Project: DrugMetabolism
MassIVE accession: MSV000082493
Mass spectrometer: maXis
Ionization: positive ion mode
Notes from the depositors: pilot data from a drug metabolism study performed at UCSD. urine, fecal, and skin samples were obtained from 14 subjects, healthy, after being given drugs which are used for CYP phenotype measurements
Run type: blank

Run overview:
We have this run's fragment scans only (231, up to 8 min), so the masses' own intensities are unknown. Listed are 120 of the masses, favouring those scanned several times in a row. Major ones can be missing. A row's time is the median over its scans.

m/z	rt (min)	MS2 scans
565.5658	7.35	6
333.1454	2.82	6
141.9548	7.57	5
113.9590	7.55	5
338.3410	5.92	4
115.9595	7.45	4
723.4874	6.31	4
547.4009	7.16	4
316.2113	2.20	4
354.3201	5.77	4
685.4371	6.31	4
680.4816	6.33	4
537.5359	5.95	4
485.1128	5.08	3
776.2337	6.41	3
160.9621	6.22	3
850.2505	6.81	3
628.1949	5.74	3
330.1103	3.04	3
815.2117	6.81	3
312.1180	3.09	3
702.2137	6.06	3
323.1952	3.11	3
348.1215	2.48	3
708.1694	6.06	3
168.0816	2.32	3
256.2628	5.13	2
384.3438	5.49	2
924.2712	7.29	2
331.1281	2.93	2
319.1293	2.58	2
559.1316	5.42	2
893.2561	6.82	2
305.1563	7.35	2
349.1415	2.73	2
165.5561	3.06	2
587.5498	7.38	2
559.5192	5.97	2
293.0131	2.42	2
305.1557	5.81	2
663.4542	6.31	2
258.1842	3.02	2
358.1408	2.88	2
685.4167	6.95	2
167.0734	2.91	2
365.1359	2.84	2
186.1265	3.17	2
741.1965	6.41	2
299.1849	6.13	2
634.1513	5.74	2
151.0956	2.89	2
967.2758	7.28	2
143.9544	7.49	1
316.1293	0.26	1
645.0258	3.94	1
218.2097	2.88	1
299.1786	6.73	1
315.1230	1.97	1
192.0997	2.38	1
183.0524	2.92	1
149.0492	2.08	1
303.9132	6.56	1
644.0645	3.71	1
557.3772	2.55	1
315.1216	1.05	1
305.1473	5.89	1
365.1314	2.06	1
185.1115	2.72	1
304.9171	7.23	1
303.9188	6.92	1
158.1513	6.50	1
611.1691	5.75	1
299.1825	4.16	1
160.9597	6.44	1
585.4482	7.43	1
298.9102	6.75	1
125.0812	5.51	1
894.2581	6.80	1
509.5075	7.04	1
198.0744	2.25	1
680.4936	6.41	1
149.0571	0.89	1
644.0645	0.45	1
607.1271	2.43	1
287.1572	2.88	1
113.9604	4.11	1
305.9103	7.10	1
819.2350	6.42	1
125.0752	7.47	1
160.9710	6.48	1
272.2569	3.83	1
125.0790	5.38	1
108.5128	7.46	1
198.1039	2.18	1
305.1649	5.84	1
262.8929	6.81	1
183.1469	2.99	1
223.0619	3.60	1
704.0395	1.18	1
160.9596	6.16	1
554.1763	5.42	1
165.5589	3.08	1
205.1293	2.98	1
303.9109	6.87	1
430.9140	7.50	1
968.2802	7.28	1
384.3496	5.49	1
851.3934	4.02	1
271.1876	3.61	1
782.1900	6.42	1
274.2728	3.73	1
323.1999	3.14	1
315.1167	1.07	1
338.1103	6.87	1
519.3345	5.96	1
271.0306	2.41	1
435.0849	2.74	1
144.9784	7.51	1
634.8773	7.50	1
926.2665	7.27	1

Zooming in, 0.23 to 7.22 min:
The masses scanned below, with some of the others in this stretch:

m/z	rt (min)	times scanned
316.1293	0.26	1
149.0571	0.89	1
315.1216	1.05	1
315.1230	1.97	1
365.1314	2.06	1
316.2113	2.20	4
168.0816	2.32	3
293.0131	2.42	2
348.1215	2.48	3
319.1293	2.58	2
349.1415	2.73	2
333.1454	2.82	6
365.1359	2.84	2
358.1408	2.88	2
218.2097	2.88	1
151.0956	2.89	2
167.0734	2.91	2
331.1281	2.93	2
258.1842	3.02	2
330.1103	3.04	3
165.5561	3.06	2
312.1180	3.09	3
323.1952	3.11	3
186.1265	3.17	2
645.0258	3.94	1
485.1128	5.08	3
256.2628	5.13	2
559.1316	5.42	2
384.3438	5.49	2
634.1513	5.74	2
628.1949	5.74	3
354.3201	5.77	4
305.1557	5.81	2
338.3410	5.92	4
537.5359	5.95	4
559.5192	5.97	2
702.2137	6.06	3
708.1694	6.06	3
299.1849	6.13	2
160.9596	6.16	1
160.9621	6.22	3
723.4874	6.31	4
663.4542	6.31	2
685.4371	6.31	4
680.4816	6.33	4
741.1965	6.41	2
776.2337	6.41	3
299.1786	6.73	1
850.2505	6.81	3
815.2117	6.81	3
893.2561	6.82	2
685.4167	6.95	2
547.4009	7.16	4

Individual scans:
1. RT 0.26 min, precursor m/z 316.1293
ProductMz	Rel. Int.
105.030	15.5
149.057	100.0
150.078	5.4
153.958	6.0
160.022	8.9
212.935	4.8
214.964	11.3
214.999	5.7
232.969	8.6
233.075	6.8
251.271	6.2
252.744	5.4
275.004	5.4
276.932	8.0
Best ion formula, uncertain: C16H18N3O4+. Confidence 0.55.
Peak assignments:
105.030 C2H5N2O3+

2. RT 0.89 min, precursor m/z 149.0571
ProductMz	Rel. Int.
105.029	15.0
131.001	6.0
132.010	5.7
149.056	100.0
Best ion formula, uncertain: C7H10NaO2+. A better scan would help confirm this. Confidence 0.81.
Peak assignments:
105.029 C5H6NaO+ loss of C2H4O
149.056 C7H10NaO2+ precursor

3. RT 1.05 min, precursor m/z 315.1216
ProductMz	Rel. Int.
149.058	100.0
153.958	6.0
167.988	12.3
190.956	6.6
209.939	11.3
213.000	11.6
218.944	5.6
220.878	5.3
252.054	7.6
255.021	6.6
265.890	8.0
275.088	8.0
Likely Diethylene glycol dibenzoate, O=C(OCCOCCOC(=O)c1ccccc1)c1ccccc1 (C18H18O5, [M+H]+). A better scan would help confirm this. Confidence 0.87.
Peak assignments:
149.058 C9H9O2+ (*CCOC(=O)c1ccccc1)
275.088 C15H15O5+ loss of C3H4
Structure candidates for C18H18O5 [M+H]+, most likely first:
Diethylene glycol dibenzoate, O=C(OCCOCCOC(=O)c1ccccc1)c1ccccc1: 0.87
none of these: 0.13

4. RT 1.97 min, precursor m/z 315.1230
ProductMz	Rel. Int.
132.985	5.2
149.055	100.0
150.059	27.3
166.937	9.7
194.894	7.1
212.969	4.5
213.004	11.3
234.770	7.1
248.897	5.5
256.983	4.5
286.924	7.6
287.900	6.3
Best ion formula, uncertain: C18H19O5+. A better scan would help confirm this. Much of the strong signal is not assigned to this ion.

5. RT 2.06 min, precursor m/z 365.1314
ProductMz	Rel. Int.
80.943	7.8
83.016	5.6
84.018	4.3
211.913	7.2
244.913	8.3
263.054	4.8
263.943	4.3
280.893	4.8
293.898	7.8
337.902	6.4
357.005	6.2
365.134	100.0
The ion is C20H22NaO5+. This ion alone may not settle the call.

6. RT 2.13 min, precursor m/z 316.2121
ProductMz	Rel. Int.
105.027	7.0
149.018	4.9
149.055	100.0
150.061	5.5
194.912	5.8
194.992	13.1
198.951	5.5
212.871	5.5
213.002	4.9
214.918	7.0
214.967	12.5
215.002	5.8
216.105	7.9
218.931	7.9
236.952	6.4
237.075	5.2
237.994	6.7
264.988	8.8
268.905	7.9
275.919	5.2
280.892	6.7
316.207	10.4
The ion is C16H30NO5+. A better scan would help confirm this. Much of the strong signal is not assigned to this ion.

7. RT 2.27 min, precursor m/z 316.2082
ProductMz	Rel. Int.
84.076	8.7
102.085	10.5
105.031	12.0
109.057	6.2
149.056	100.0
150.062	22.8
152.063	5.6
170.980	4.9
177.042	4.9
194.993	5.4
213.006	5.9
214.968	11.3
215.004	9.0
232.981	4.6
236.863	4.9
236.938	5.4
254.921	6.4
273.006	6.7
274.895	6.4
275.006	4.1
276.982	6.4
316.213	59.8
Best ion formula, uncertain: C16H30NO5+. A better scan would help confirm this. Much of the strong signal is not assigned to this ion.

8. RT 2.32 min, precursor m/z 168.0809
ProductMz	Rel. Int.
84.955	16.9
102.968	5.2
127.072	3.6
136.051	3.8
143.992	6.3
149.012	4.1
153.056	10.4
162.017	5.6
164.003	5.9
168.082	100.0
Best ion formula, uncertain: C12H10N+. May be an in-source fragment.

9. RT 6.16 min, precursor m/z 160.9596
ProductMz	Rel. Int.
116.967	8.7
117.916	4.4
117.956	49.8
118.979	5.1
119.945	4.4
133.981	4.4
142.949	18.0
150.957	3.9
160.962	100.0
Likely inorganic or metal-containing ion. A better scan would help confirm this. Confidence 0.76.

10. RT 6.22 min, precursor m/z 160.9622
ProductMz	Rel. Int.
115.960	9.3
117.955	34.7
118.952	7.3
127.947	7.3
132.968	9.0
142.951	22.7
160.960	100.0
Likely inorganic or metal-containing ion. A better scan would help confirm this. Confidence 0.76.

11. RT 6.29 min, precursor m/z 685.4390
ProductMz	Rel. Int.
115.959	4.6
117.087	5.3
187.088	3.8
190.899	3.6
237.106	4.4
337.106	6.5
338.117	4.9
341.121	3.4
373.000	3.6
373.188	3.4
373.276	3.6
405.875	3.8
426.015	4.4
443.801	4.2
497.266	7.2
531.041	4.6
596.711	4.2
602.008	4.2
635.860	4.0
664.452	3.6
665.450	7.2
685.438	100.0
The ion is C42H63NaO4P+. This ion alone may not settle the call.

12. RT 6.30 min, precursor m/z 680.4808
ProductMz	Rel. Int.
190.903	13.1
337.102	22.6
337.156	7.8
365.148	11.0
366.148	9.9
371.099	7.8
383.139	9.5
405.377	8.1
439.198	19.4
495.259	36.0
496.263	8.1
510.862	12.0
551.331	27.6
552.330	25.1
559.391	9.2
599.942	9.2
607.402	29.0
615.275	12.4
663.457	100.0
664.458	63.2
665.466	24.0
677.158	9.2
[M+NH4]+ of C42H63O4P; best candidate, uncertain: Tris(2,4-di-tert-butylphenyl)phosphate, CC(C)(C)c1ccc(OP(=O)(Oc2ccc(C(C)(C)C)cc2C(C)(C)C)Oc2ccc(C(C)(C)C)cc2C(C)(C)C)c(C(C)(C)C)c1. A better scan would help confirm this. Confidence 0.57.
Peak assignments:
383.139 C22H24O4P+
439.198 C26H32O4P+
495.259 C30H40O4P+
551.331 C34H48O4P+
559.391 C34H56O4P+
663.457 C42H64O4P+ loss of NH3
Structure candidates for C42H63O4P [M+NH4]+, most likely first:
Tris(2,4-di-tert-butylphenyl)phosphate, CC(C)(C)c1ccc(OP(=O)(Oc2ccc(C(C)(C)C)cc2C(C)(C)C)Oc2ccc(C(C)(C)C)cc2C(C)(C)C)c(C(C)(C)C)c1: 0.57
none of these: 0.43

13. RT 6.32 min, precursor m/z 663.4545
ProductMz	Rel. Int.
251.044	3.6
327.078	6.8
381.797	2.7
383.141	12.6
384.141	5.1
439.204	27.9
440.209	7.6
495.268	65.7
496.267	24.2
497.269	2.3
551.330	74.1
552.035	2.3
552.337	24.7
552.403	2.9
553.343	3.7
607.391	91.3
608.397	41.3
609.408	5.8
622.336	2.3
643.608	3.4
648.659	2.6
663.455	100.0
Comes out with scan 12, and together they fit one molecule, C42H63O4P, as [M+NH4]+ there and [M+H]+ here. C42H63O4P, seen as [M+H]+. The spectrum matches Tris(2,4-di-tert-butylphenyl)phosphate, CC(C)(C)c1ccc(OP(=O)(Oc2ccc(C(C)(C)C)cc2C(C)(C)C)Oc2ccc(C(C)(C)C)cc2C(C)(C)C)c(C(C)(C)C)c1 (MSI level 2).
Peak assignments:
383.141 C22H24O4P+
439.204 C26H32O4P+
495.268 C30H40O4P+
551.330 C34H48O4P+
607.391 C38H56O4P+ loss of C4H8
663.455 C42H64O4P+ precursor

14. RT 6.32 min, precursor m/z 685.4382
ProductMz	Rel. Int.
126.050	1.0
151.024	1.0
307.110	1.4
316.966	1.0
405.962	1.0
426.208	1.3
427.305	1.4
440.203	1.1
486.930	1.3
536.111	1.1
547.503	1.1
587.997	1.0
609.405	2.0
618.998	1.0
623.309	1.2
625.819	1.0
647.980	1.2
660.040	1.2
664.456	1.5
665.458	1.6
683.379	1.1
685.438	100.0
Appears at about the same time as scan 13, and together they fit one molecule, C42H63O4P, as [M+H]+ there and [M+Na]+ here. The ion is then C42H63NaO4P+.

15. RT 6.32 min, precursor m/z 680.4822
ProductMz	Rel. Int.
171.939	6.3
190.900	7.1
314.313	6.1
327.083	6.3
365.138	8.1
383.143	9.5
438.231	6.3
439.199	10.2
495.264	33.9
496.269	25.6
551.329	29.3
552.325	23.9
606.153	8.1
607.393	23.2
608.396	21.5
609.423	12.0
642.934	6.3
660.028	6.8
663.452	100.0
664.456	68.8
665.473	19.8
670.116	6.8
Appears at about the same time as scan 13, and together they fit one molecule, C42H63O4P, as [M+H]+ there and [M+NH4]+ here. So this ion is probably C42H67NO4P+.
Peak assignments:
439.199 C26H32O4P+
495.264 C30H40O4P+
551.329 C34H48O4P+
552.325 C33H47NO4P+
607.393 C38H56O4P+ loss of C4H11N
663.452 C42H64O4P+ loss of NH3

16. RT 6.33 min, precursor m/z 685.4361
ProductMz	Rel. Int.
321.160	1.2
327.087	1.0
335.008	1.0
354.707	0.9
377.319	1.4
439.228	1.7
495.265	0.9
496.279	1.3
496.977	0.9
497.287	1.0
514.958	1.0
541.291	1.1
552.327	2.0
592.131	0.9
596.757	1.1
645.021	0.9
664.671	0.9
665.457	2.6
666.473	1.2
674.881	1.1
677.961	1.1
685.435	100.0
Appears at about the same time as scan 13, and the two masses fit one molecule, C42H63O4P, as [M+H]+ there and [M+Na]+ here. So this ion is probably C42H63NaO4P+.

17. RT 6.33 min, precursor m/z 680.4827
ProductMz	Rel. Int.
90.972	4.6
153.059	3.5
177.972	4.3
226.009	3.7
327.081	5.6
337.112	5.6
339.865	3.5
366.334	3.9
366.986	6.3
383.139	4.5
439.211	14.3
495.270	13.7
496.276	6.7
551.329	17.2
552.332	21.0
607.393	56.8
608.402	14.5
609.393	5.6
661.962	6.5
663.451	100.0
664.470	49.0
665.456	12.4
Appears at about the same time as scan 13, and together they fit one molecule, C42H63O4P, as [M+H]+ there and [M+NH4]+ here. Likely Tris(2,4-di-tert-butylphenyl)phosphate, CC(C)(C)c1ccc(OP(=O)(Oc2ccc(C(C)(C)C)cc2C(C)(C)C)Oc2ccc(C(C)(C)C)cc2C(C)(C)C)c(C(C)(C)C)c1 (C42H63O4P, [M+NH4]+). Confidence 0.72. Likely class: Organic phosphoric acids and derivatives. A better scan would help confirm this.
Peak assignments:
383.139 C22H24O4P+
551.329 C34H48O4P+
607.393 C38H56O4P+ loss of C4H11N
663.451 C42H64O4P+ loss of NH3
Structure candidates for C42H63O4P [M+NH4]+, most likely first:
Tris(2,4-di-tert-butylphenyl)phosphate, CC(C)(C)c1ccc(OP(=O)(Oc2ccc(C(C)(C)C)cc2C(C)(C)C)Oc2ccc(C(C)(C)C)cc2C(C)(C)C)c(C(C)(C)C)c1: 0.72
none of these: 0.28

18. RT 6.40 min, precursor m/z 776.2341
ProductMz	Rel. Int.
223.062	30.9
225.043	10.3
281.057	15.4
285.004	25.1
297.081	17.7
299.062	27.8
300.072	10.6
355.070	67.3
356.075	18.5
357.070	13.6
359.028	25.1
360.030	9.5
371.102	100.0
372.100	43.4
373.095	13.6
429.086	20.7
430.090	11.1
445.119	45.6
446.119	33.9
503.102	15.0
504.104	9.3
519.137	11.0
Likely siloxane background ion. A better scan would help confirm this. Confidence 0.93.

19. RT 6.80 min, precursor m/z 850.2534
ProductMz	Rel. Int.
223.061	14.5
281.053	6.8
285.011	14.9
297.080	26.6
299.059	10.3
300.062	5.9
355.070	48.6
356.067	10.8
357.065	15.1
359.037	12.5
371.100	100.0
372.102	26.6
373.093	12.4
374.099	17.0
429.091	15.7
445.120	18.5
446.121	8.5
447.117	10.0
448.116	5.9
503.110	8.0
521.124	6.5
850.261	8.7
Likely siloxane background ion. A better scan would help confirm this. Confidence 0.93.

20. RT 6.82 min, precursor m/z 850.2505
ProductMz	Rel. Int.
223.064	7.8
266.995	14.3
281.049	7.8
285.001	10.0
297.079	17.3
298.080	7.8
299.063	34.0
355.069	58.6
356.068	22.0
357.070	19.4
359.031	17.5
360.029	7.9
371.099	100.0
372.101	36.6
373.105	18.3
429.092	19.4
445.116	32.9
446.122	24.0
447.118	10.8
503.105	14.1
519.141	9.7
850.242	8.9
Likely siloxane background ion. Confidence 0.95.

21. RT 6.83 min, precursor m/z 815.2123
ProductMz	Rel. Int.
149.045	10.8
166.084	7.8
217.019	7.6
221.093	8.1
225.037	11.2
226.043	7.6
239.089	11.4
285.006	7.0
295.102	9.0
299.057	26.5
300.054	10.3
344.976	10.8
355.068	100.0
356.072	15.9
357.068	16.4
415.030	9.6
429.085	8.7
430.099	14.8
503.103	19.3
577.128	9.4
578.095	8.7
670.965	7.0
Likely siloxane background ion. A better scan would help confirm this. Confidence 0.93.

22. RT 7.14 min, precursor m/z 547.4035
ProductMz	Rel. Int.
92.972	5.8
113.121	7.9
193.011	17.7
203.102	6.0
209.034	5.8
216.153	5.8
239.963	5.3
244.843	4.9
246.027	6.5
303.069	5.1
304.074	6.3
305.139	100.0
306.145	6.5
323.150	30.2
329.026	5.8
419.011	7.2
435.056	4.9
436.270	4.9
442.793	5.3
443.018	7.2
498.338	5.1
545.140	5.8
Best ion formula, uncertain: C33H55O6+. Confidence 0.56. Likely class: Benzene and substituted derivatives.
Peak assignments:
193.011 C9H5O5+
305.139 C17H21O5+
323.150 C17H23O6+

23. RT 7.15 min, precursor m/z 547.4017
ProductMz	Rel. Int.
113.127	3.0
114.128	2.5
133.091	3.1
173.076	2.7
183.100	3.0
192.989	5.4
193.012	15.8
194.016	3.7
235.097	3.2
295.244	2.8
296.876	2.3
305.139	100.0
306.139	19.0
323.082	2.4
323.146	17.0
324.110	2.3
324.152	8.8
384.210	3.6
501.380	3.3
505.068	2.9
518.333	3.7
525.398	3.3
[M+H]+ of C33H54O6; a weak lead is Tris(2-ethylhexyl)trimellitate, CCCCC(CC)COC(=O)c1ccc(C(=O)OCC(CC)CCCC)c(C(=O)OCC(CC)CCCC)c1 or something close to it. Confidence 0.56. Likely class: Benzene and substituted derivatives.
Peak assignments:
193.012 C9H5O5+
305.139 C17H21O5+
323.146 C17H23O6+
Structure candidates for C33H54O6 [M+H]+, most likely first:
Tris(2-ethylhexyl)trimellitate, CCCCC(CC)COC(=O)c1ccc(C(=O)OCC(CC)CCCC)c(C(=O)OCC(CC)CCCC)c1: 0.44
trioctyl benzene-1,2,4-tricarboxylate, CCCCCCCCOC(=O)c1ccc(C(=O)OCCCCCCCC)c(C(=O)OCCCCCCCC)c1: 0.18
CCCCCC(C)COC(=O)c1ccc(C(=O)OCCC(C)CCCC)c(C(=O)OCCCCC(C)CC)c1: 0.06
trioctan-2-yl benzene-1,2,4-tricarboxylate, CCCCCCC(C)OC(=O)c1ccc(C(=O)OC(C)CCCCCC)c(C(=O)OC(C)CCCCCC)c1: 0.03
tris(2-methylheptyl) benzene-1,2,4-tricarboxylate, CCCCCC(C)COC(=O)c1ccc(C(=O)OCC(C)CCCCC)c(C(=O)OCC(C)CCCCC)c1: 0.03
none of these: 0.26

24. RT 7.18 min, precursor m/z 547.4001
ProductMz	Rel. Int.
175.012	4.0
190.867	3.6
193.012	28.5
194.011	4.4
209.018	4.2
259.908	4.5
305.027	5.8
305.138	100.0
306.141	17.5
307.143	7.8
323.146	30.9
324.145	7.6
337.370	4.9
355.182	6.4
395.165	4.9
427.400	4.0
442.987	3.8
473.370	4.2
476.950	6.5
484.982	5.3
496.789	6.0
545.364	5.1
[M+H]+ of C33H54O6; a weak lead is Tris(2-ethylhexyl)trimellitate, CCCCC(CC)COC(=O)c1ccc(C(=O)OCC(CC)CCCC)c(C(=O)OCC(CC)CCCC)c1 or something close to it. A better scan would help confirm this. Confidence 0.52.
Peak assignments:
193.012 C9H5O5+
305.138 C17H21O5+
323.146 C17H23O6+
Structure candidates for C33H54O6 [M+H]+, most likely first:
Tris(2-ethylhexyl)trimellitate, CCCCC(CC)COC(=O)c1ccc(C(=O)OCC(CC)CCCC)c(C(=O)OCC(CC)CCCC)c1: 0.31
trioctyl benzene-1,2,4-tricarboxylate, CCCCCCCCOC(=O)c1ccc(C(=O)OCCCCCCCC)c(C(=O)OCCCCCCCC)c1: 0.22
CCCCCC(C)COC(=O)c1ccc(C(=O)OCCC(C)CCCC)c(C(=O)OCCCCC(C)CC)c1: 0.04
tris(2-methylheptyl) benzene-1,2,4-tricarboxylate, CCCCCC(C)COC(=O)c1ccc(C(=O)OCC(C)CCCCC)c(C(=O)OCC(C)CCCCC)c1: 0.03
none of these: 0.40

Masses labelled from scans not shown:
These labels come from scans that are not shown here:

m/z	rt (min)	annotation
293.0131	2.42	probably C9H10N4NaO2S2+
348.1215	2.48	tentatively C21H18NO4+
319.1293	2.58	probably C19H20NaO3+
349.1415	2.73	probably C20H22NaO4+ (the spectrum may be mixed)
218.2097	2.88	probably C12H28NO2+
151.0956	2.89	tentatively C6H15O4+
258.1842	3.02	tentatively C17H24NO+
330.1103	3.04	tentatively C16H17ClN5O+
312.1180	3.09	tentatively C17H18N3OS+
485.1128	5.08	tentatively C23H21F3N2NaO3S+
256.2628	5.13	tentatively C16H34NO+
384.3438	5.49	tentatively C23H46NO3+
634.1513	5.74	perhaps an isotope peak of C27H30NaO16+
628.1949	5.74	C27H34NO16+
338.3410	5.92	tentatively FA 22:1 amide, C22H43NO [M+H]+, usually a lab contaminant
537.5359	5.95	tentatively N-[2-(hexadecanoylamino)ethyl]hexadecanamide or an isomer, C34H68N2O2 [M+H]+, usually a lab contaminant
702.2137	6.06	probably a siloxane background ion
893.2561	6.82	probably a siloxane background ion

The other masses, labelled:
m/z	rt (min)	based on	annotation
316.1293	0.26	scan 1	tentatively C16H18N3O4+
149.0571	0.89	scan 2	tentatively C7H10NaO2+
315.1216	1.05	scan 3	likely Diethylene glycol dibenzoate, C18H18O5 [M+H]+, usually a lab contaminant
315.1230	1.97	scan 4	tentatively C18H19O5+ (the spectrum may be mixed)
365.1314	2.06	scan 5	probably C20H22NaO5+
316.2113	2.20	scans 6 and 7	probably C16H30NO5+ (the spectrum may be mixed)
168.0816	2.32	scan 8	tentatively C12H10N+
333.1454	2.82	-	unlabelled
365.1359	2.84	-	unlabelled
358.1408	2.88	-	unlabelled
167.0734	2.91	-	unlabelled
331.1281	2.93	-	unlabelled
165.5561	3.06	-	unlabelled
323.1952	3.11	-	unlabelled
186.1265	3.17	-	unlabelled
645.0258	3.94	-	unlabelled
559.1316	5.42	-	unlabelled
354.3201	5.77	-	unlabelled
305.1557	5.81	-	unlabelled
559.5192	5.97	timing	probably [M+Na]+ of the molecule that gives 537.5359 (tentatively N-[2-(hexadecanoylamino)ethyl]hexadecanamide or an isomer), usually a lab contaminant
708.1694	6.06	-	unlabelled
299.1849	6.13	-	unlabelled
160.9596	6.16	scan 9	probably an inorganic or metal-containing ion
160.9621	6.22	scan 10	probably an inorganic or metal-containing ion
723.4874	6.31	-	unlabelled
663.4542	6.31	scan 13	putatively Tris(2,4-di-tert-butylphenyl)phosphate, C42H63O4P [M+H]+, usually a lab contaminant
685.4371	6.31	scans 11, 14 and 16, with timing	probably [M+Na]+ of the molecule that gives 663.4542 (putatively Tris(2,4-di-tert-butylphenyl)phosphate), usually a lab contaminant
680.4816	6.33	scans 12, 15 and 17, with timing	probably [M+NH4]+ of the molecule that gives 663.4542 (putatively Tris(2,4-di-tert-butylphenyl)phosphate), usually a lab contaminant
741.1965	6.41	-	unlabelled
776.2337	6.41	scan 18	probably a siloxane background ion
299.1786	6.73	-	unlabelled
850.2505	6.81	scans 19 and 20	probably a siloxane background ion
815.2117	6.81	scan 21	probably a siloxane background ion
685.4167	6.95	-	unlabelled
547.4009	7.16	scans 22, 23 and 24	tentatively Tris(2-ethylhexyl)trimellitate or an isomer, C33H54O6 [M+H]+, usually a lab contaminant

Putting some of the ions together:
- At 5.95 min, 2 masses probably come from one molecule, tentatively N-[2-(hexadecanoylamino)ethyl]hexadecanamide or an isomer (C34H68N2O2), usually a lab contaminant: 537.5359 [M+H]+ and 559.5192 [M+Na]+.
- At 6.31 min, 3 masses probably come from one molecule, putatively Tris(2,4-di-tert-butylphenyl)phosphate (C42H63O4P), usually a lab contaminant: 663.4542 [M+H]+, 685.4371 [M+Na]+ and 680.4816 [M+NH4]+.